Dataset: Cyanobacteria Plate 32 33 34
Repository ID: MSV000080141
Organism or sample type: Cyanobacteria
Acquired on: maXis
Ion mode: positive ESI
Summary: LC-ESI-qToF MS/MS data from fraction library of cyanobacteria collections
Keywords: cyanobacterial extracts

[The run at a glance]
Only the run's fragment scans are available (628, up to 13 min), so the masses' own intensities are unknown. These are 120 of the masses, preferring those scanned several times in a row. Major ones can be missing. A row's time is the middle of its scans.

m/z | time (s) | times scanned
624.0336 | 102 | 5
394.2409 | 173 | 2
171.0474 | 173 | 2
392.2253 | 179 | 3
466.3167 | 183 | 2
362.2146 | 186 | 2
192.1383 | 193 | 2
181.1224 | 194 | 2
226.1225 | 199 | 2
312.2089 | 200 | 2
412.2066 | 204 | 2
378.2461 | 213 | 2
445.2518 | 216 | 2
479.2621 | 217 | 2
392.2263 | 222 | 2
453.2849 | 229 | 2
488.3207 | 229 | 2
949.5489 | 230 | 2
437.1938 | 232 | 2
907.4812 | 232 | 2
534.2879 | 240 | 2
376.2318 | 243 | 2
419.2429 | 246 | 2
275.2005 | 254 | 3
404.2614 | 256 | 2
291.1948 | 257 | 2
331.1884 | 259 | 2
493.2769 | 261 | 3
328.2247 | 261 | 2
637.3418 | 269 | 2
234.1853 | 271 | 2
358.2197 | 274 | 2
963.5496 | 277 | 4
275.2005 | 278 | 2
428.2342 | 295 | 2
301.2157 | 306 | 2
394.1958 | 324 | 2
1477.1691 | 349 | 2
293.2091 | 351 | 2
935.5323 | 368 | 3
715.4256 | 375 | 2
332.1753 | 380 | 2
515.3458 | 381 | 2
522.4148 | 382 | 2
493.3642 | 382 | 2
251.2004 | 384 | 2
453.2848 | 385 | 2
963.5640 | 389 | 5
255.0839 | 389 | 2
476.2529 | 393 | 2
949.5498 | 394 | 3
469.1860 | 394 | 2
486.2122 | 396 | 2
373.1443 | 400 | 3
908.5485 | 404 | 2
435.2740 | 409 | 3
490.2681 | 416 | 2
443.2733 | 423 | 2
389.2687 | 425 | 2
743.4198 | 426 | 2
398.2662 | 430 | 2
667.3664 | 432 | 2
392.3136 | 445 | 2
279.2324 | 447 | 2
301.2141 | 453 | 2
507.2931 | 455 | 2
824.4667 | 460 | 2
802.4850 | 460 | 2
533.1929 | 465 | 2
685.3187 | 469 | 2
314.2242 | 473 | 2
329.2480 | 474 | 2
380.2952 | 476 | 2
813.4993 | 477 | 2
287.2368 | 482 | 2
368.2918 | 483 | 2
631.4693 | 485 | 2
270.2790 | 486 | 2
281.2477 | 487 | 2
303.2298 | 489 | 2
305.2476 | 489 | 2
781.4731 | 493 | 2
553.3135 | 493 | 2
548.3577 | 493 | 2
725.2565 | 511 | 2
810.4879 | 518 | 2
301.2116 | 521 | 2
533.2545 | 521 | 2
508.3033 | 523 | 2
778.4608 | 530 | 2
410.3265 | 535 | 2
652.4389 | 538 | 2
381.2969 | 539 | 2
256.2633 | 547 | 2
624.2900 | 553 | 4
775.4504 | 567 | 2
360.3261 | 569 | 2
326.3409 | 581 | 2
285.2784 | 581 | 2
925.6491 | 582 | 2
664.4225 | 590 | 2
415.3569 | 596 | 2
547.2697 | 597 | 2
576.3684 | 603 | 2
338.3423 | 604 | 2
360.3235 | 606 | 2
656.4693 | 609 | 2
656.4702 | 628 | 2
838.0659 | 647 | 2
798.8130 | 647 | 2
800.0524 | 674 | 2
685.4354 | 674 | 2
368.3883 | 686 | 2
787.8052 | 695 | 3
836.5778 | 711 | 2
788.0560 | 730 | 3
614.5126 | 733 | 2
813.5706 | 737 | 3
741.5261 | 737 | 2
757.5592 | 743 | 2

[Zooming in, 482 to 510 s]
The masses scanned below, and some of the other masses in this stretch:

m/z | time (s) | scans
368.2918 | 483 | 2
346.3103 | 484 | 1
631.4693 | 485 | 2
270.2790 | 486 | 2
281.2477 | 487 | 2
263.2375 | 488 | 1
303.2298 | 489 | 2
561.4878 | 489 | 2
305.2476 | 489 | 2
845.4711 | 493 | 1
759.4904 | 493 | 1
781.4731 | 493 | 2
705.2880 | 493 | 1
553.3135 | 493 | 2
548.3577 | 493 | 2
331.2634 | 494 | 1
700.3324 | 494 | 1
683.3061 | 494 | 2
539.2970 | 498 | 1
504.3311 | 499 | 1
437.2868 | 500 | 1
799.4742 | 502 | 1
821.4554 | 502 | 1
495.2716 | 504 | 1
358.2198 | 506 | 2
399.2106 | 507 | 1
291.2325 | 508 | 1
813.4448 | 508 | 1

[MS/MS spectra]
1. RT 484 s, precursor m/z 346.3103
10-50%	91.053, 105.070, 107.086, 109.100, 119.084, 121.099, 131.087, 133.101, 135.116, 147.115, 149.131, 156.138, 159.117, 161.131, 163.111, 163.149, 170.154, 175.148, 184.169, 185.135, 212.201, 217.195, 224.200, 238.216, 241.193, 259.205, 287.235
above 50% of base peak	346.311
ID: Mass differences fit C3H9N to 287.235. By mass alone: 163.149 C12H19+, 159.117 C12H15+, 133.101 C10H13+, 109.100 C8H13+, 107.086 C8H11+, 105.070 C8H9+. Ranked ion formulas (unconfirmed): C23H40NO+ 0.42.

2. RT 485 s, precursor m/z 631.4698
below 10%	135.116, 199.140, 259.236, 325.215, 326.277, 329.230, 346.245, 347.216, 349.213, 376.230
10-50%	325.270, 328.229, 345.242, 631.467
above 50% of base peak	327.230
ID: Best ion formula, uncertain: C40H64NaO4+. (p = 0.72).
Peaks: m/z 135.116 C10H15+; m/z 325.270 C18H38NaO3+; m/z 349.213 C22H30NaO2+; m/z 631.467 precursor

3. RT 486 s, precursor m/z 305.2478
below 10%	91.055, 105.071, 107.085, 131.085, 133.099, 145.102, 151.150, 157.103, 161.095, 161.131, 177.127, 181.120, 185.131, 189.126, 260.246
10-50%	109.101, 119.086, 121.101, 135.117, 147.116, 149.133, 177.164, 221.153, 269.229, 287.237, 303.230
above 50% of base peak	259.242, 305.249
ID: A weak lead: FA 20:4, C20H32O2, [M+H]+. (p = 0.52).
Peaks: m/z 91.055 C7H7+; m/z 105.071 C8H9+; m/z 107.085 C8H11+; m/z 109.101 C8H13+; m/z 119.086 C9H11+; m/z 121.101 C9H13+; m/z 131.085 C10H11+; m/z 135.117 C10H15+; m/z 145.102 C11H13+; m/z 147.116 C11H15+; m/z 149.133 C11H17+; m/z 161.095 C11H13O+; m/z 161.131 C12H17+; m/z 177.127 C12H17O+; m/z 177.164 C13H21+; m/z 189.126 C13H17O+; m/z 221.153 C14H21O2+ (C6H12 lost); m/z 259.242 C19H31+ (CH2O2 lost); m/z 287.237 C20H31O+ (H2O lost); m/z 305.249 precursor

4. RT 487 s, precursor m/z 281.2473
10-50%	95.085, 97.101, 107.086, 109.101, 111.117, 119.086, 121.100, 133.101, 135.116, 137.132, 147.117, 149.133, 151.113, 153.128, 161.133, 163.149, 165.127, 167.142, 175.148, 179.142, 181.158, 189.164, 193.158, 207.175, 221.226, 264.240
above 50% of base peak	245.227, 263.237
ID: Ion C18H33O2+, likely [M+H]+ of C18H32O2; structure open. (p = 0.80).
Peaks: m/z 95.085 C7H11+; m/z 97.101 C7H13+; m/z 107.086 C8H11+; m/z 109.101 C8H13+; m/z 111.117 C8H15+; m/z 119.086 C9H11+; m/z 121.100 C9H13+; m/z 133.101 C10H13+; m/z 137.132 C10H17+; m/z 147.117 C11H15+; m/z 149.133 C11H17+; m/z 151.113 C10H15O+; m/z 153.128 C10H17O+; m/z 163.149 C12H19+; m/z 165.127 C11H17O+; m/z 179.142 C12H19O+; m/z 181.158 C12H21O+; m/z 193.158 C13H21O+ (C5H12O lost); m/z 207.175 C14H23O+ (C4H10O lost); m/z 221.226 C16H29+ (C2H4O2 lost); m/z 245.227 C18H29+ (2 H2O lost); m/z 263.237 C18H31O+ (H2O lost)

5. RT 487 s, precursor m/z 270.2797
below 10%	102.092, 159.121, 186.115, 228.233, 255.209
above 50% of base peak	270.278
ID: Ion C17H36NO+, likely [M+H]+ of C17H35NO; structure open.

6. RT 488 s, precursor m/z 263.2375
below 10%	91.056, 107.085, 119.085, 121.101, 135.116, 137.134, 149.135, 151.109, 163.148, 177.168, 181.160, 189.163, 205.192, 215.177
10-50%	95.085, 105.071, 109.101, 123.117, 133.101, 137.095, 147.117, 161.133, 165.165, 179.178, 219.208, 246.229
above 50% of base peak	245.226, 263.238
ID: Elutes with scan 4, and the two masses fit one molecule, C18H32O2, as [M+H]+ there and [M+H-H2O]+ here. The ion is then C18H31O+.
Peaks: m/z 95.085 C7H11+; m/z 105.071 C8H9+; m/z 107.085 C8H11+; m/z 109.101 C8H13+; m/z 119.085 C9H11+; m/z 121.101 C9H13+; m/z 123.117 C9H15+; m/z 133.101 C10H13+; m/z 135.116 C10H15+; m/z 137.095 C9H13O+; m/z 147.117 C11H15+; m/z 161.133 C12H17+; m/z 163.148 C12H19+; m/z 179.178 C13H23+ (C5H8O lost); m/z 189.163 C14H21+ (C4H10O lost); m/z 245.226 C18H29+ (H2O lost); m/z 263.238 precursor

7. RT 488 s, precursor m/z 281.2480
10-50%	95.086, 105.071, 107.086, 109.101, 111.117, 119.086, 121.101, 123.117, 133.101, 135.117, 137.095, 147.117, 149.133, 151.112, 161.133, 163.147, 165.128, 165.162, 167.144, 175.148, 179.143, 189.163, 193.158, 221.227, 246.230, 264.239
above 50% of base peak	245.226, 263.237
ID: Ion C18H33O2+, likely [M+H]+ of C18H32O2; structure open. (p = 0.80).
Peaks: m/z 95.086 C7H11+; m/z 105.071 C8H9+; m/z 107.086 C8H11+; m/z 109.101 C8H13+; m/z 111.117 C8H15+; m/z 119.086 C9H11+; m/z 121.101 C9H13+; m/z 123.117 C9H15+; m/z 133.101 C10H13+; m/z 135.117 C10H15+; m/z 137.095 C9H13O+; m/z 147.117 C11H15+; m/z 149.133 C11H17+; m/z 151.112 C10H15O+; m/z 163.147 C12H19+; m/z 165.128 C11H17O+; m/z 167.144 C11H19O+; m/z 179.143 C12H19O+; m/z 193.158 C13H21O+ (C5H12O lost); m/z 221.227 C16H29+ (C2H4O2 lost); m/z 245.226 C18H29+ (2 H2O lost); m/z 263.237 C18H31O+ (H2O lost)

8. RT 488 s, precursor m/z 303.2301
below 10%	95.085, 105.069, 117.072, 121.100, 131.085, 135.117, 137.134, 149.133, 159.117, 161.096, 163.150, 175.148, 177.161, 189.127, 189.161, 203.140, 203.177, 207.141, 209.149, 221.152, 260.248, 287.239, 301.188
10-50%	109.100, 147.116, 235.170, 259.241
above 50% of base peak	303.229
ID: Comes out with scan 4, and together they fit one molecule, C18H32O2, as [M+H]+ there and [M+Na]+ here. That would make the ion C18H32NaO2+.
Peaks: m/z 95.085 C7H11+; m/z 105.069 C8H9+; m/z 121.100 C9H13+; m/z 131.085 C10H11+; m/z 135.117 C10H15+; m/z 147.116 C11H15+; m/z 149.133 C11H17+; m/z 159.117 C12H15+; m/z 175.148 C13H19+; m/z 203.140 C12H20NaO+; m/z 303.229 precursor

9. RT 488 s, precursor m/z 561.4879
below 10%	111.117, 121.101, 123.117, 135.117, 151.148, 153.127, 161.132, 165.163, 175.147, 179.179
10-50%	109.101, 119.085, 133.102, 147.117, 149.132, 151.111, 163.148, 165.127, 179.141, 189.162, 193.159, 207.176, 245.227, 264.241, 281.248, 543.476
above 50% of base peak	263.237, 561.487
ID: Elutes with scan 4, and the two masses fit one molecule, C18H32O2, as [M+H]+ there and [2M+H]+ here. So this ion is probably C36H65O4+.
Peaks: m/z 109.101 C8H13+; m/z 111.117 C8H15+; m/z 119.085 C9H11+; m/z 121.101 C9H13+; m/z 123.117 C9H15+; m/z 133.102 C10H13+; m/z 135.117 C10H15+; m/z 147.117 C11H15+; m/z 149.132 C11H17+; m/z 151.111 C10H15O+; m/z 151.148 C11H19+; m/z 153.127 C10H17O+; m/z 161.132 C12H17+; m/z 163.148 C12H19+; m/z 165.127 C11H17O+; m/z 165.163 C12H21+; m/z 175.147 C13H19+; m/z 179.179 C13H23+; m/z 193.159 C13H21O+; m/z 245.227 C18H29+; m/z 263.237 C18H31O+; m/z 281.248 C18H33O2+; m/z 543.476 C36H63O3+ (H2O lost); m/z 561.487 precursor

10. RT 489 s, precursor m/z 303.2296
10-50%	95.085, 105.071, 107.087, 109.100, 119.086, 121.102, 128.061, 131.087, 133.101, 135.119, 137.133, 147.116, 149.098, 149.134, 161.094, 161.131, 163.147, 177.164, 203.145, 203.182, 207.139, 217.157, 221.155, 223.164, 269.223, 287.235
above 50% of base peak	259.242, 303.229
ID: Elutes with scan 4, and together they fit one molecule, C18H32O2, as [M+H]+ there and [M+Na]+ here. That would make the ion C18H32NaO2+.

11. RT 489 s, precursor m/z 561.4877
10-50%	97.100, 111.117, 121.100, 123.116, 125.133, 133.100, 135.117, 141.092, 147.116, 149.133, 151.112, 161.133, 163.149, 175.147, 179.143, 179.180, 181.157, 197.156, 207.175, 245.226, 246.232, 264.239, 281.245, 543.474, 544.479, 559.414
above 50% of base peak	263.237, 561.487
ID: Appears at about the same time as scan 4, and the two masses fit one molecule, C18H32O2, as [M+H]+ there and [2M+H]+ here. That would make the ion C36H65O4+.
Peaks: m/z 111.117 C8H15+; m/z 123.116 C9H15+; m/z 125.133 C9H17+; m/z 133.100 C10H13+; m/z 135.117 C10H15+; m/z 147.116 C11H15+; m/z 149.133 C11H17+; m/z 151.112 C10H15O+; m/z 161.133 C12H17+; m/z 163.149 C12H19+; m/z 175.147 C13H19+; m/z 179.143 C12H19O+; m/z 179.180 C13H23+; m/z 207.175 C14H23O+; m/z 245.226 C18H29+; m/z 263.237 C18H31O+; m/z 543.474 C36H63O3+ (H2O lost); m/z 561.487 precursor

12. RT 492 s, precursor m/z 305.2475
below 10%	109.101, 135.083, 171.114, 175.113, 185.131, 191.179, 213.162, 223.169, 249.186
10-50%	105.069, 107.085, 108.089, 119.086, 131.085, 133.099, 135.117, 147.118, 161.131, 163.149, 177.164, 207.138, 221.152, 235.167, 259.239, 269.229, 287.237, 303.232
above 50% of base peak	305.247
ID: Ion formula C20H33O2+; adduct and structure open. (p = 1.00).
Peaks: m/z 107.085 C8H11+; m/z 109.101 C8H13+; m/z 119.086 C9H11+; m/z 131.085 C10H11+; m/z 135.117 C10H15+; m/z 147.118 C11H15+; m/z 163.149 C12H19+; m/z 175.113 C12H15O+; m/z 177.164 C13H21+; m/z 191.179 C14H23+; m/z 207.138 C13H19O2+ (C7H14 lost); m/z 223.169 C14H23O2+ (C6H10 lost); m/z 249.186 C16H25O2+ (C4H8 lost); m/z 287.237 C20H31O+ (H2O lost); m/z 305.247 precursor

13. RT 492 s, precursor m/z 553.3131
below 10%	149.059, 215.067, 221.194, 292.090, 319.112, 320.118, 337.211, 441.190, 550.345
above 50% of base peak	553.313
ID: Ion C31H46NaO7+, likely [M+Na]+ of C31H46O7; structure open. This ion alone may not settle the call. (p = 0.92).
Peaks: m/z 149.059 C9H9O2+; m/z 215.067 C11H12NaO3+; m/z 337.211 C21H30NaO2+; m/z 441.190 C23H30NaO7+; m/z 553.313 precursor

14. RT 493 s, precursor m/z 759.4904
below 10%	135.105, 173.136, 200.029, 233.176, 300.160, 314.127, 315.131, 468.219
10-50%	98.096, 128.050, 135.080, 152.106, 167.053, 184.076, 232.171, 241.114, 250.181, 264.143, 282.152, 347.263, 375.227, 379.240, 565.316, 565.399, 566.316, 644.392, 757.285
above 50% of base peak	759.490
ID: By mass alone: 128.050 C9H6N+, 98.096 C6H12N+.

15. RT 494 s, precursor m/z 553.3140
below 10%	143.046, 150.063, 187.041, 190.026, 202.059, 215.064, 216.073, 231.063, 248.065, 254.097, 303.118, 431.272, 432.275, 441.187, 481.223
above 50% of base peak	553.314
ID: Ion formula C31H46NaO7+; adduct and structure open. This ion alone may not settle the call.

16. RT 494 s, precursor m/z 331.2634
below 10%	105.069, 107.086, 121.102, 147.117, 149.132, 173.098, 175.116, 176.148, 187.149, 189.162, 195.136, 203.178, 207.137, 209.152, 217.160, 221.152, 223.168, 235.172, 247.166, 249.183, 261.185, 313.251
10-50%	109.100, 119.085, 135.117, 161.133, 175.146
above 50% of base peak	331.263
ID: Ion formula C22H35O2+; adduct and structure open. A better scan would help confirm this.

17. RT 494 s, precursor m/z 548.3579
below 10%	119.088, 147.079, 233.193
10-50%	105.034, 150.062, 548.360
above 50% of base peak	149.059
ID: Elutes with scan 13, and the two masses fit one molecule, C31H46O7, as [M+Na]+ there and [M+NH4]+ here. So this ion is probably C31H50NO7+.
Possible structures for C31H46O7 [M+NH4]+ (probability): CC(C)(C)CC(C)(C)c1ccc(OCCOCCOCCOCCOCCOC(=O)c2ccccc2)cc1 (in silico): 0.16; CCCCCCCCc1ccc(OCCOCCOCCOCCOCCOC(=O)c2ccccc2)cc1: 0.14; something else: 0.70
Peaks: m/z 105.034 C7H5O+; m/z 149.059 C9H9O2+; m/z 548.360 precursor

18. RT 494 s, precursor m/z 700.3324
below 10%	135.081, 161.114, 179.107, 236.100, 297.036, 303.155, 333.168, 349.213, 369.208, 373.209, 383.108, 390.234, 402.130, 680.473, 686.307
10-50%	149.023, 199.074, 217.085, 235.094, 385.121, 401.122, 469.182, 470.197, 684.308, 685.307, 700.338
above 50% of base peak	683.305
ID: Mass differences fit NH3 to 683.305. By mass alone: 135.081 C9H11O+. Ranked ion formulas (unconfirmed): C35H51NNaO12+ 0.11.

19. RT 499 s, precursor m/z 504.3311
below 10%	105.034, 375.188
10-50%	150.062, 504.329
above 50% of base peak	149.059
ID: Ion formula C29H46NO6+; adduct and structure open. A better scan would help confirm this. (p = 0.95).
Peaks: m/z 105.034 C7H5O+; m/z 149.059 C9H9O2+; m/z 504.329 precursor

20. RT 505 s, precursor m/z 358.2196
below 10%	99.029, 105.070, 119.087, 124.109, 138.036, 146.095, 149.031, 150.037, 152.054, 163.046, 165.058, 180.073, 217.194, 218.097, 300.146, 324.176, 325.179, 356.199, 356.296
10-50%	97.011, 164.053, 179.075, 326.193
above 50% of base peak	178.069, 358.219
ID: Best ion formula, uncertain: C22H32NOS+. (p = 0.56).
Possible structures for C22H31NOS [M+H]+ (probability): C=CCC(CCC=CC=CCCC=Cc1csc(C2CC2C)n1)OC (in silico): 0.12; something else: 0.88
Peaks: m/z 97.011 C5H5S+; m/z 105.070 C8H9+; m/z 138.036 C7H8NS+; m/z 146.095 C10H12N+; m/z 150.037 C8H8NS+; m/z 152.054 C8H10NS+; m/z 164.053 C9H10NS+; m/z 178.069 C10H12NS+; m/z 179.075 C10H13NS+•; m/z 217.194 C16H25+; m/z 324.176 C21H26NS+; m/z 326.193 C21H28NS+ (CH4O lost); m/z 358.219 precursor

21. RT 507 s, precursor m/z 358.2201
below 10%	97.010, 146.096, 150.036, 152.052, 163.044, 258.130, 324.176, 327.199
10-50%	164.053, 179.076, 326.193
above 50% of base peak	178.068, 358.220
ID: Best ion formula, uncertain: C22H32NOS+. (p = 0.56).
Possible structures for C22H31NOS [M+H]+ (probability): C=CCC(CCC=CC=CCCC=Cc1csc(C2CC2C)n1)OC (in silico): 0.12; something else: 0.88
Peaks: m/z 97.010 C5H5S+; m/z 146.096 C10H12N+; m/z 152.052 C8H10NS+; m/z 164.053 C9H10NS+; m/z 178.068 C10H12NS+; m/z 179.076 C10H13NS+•; m/z 258.130 C16H20NS+; m/z 324.176 C21H26NS+; m/z 326.193 C21H28NS+ (CH4O lost); m/z 358.220 precursor

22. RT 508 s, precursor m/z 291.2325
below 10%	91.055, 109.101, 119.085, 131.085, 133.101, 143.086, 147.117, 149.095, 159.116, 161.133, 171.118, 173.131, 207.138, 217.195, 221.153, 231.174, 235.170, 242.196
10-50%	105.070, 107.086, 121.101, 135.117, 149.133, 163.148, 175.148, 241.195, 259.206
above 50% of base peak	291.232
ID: Best ion formula, uncertain: C19H31O2+. (p = 0.80).
Peaks: m/z 91.055 C7H7+; m/z 105.070 C8H9+; m/z 107.086 C8H11+; m/z 109.101 C8H13+; m/z 119.085 C9H11+; m/z 121.101 C9H13+; m/z 131.085 C10H11+; m/z 133.101 C10H13+; m/z 135.117 C10H15+; m/z 143.086 C11H11+; m/z 147.117 C11H15+; m/z 149.095 C10H13O+; m/z 149.133 C11H17+; m/z 159.116 C12H15+; m/z 161.133 C12H17+; m/z 163.148 C12H19+; m/z 173.131 C13H17+; m/z 175.148 C13H19+; m/z 207.138 C13H19O2+ (C6H12 lost); m/z 217.195 C16H25+ (C3H6O2 lost); m/z 221.153 C14H21O2+ (C5H10 lost); m/z 231.174 C16H23O+ (C3H8O lost); m/z 235.170 C15H23O2+ (C4H8 lost); m/z 241.195 C18H25+; m/z 259.206 C18H27O+ (CH4O lost); m/z 291.232 precursor

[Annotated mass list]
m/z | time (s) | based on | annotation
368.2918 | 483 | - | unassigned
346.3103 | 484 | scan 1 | unassigned
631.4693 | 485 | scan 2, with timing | probably [2M+Na]+ of the molecule that gives 305.2476 (tentatively FA 20:4)
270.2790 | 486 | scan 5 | probably C17H35NO [M+H]+
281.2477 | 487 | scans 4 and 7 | probably C18H32O2 [M+H]+
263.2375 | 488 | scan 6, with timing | probably [M+H-H2O]+ of the molecule that gives 281.2477 (C18H32O2)
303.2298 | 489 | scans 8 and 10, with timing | probably [M+Na]+ of the molecule that gives 281.2477 (C18H32O2)
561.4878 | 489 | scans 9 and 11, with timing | probably [2M+H]+ of the molecule that gives 281.2477 (C18H32O2)
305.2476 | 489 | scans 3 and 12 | tentatively FA 20:4, C20H32O2 [M+H]+
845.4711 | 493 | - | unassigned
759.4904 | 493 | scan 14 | unassigned
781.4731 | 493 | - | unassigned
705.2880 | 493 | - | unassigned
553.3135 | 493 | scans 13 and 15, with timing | probably [M+Na]+ of the molecule that gives 548.3577 (C31H46O7)
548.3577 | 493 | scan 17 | probably C31H46O7 [M+NH4]+
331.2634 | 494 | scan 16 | probably C22H35O2+
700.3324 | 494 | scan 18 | unassigned
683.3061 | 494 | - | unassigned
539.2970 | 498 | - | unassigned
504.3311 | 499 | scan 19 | probably C29H46NO6+
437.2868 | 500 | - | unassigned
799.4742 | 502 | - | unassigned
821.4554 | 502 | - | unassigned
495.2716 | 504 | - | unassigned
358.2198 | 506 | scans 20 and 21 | tentatively C22H32NOS+
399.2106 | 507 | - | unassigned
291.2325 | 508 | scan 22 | tentatively C19H31O2+
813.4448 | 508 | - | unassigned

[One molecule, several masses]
- At 487 s, 4 masses probably come from one molecule, C18H32O2: 281.2477 [M+H]+, 303.2298 [M+Na]+, 263.2375 [M+H-H2O]+ and 561.4878 [2M+H]+.
- At 489 s, 2 masses probably come from one molecule, tentatively FA 20:4 (C20H32O2): 305.2476 [M+H]+ and 631.4693 [2M+Na]+.
- At 493 s, 2 masses probably come from one molecule, C31H46O7: 548.3577 [M+NH4]+ and 553.3135 [M+Na]+.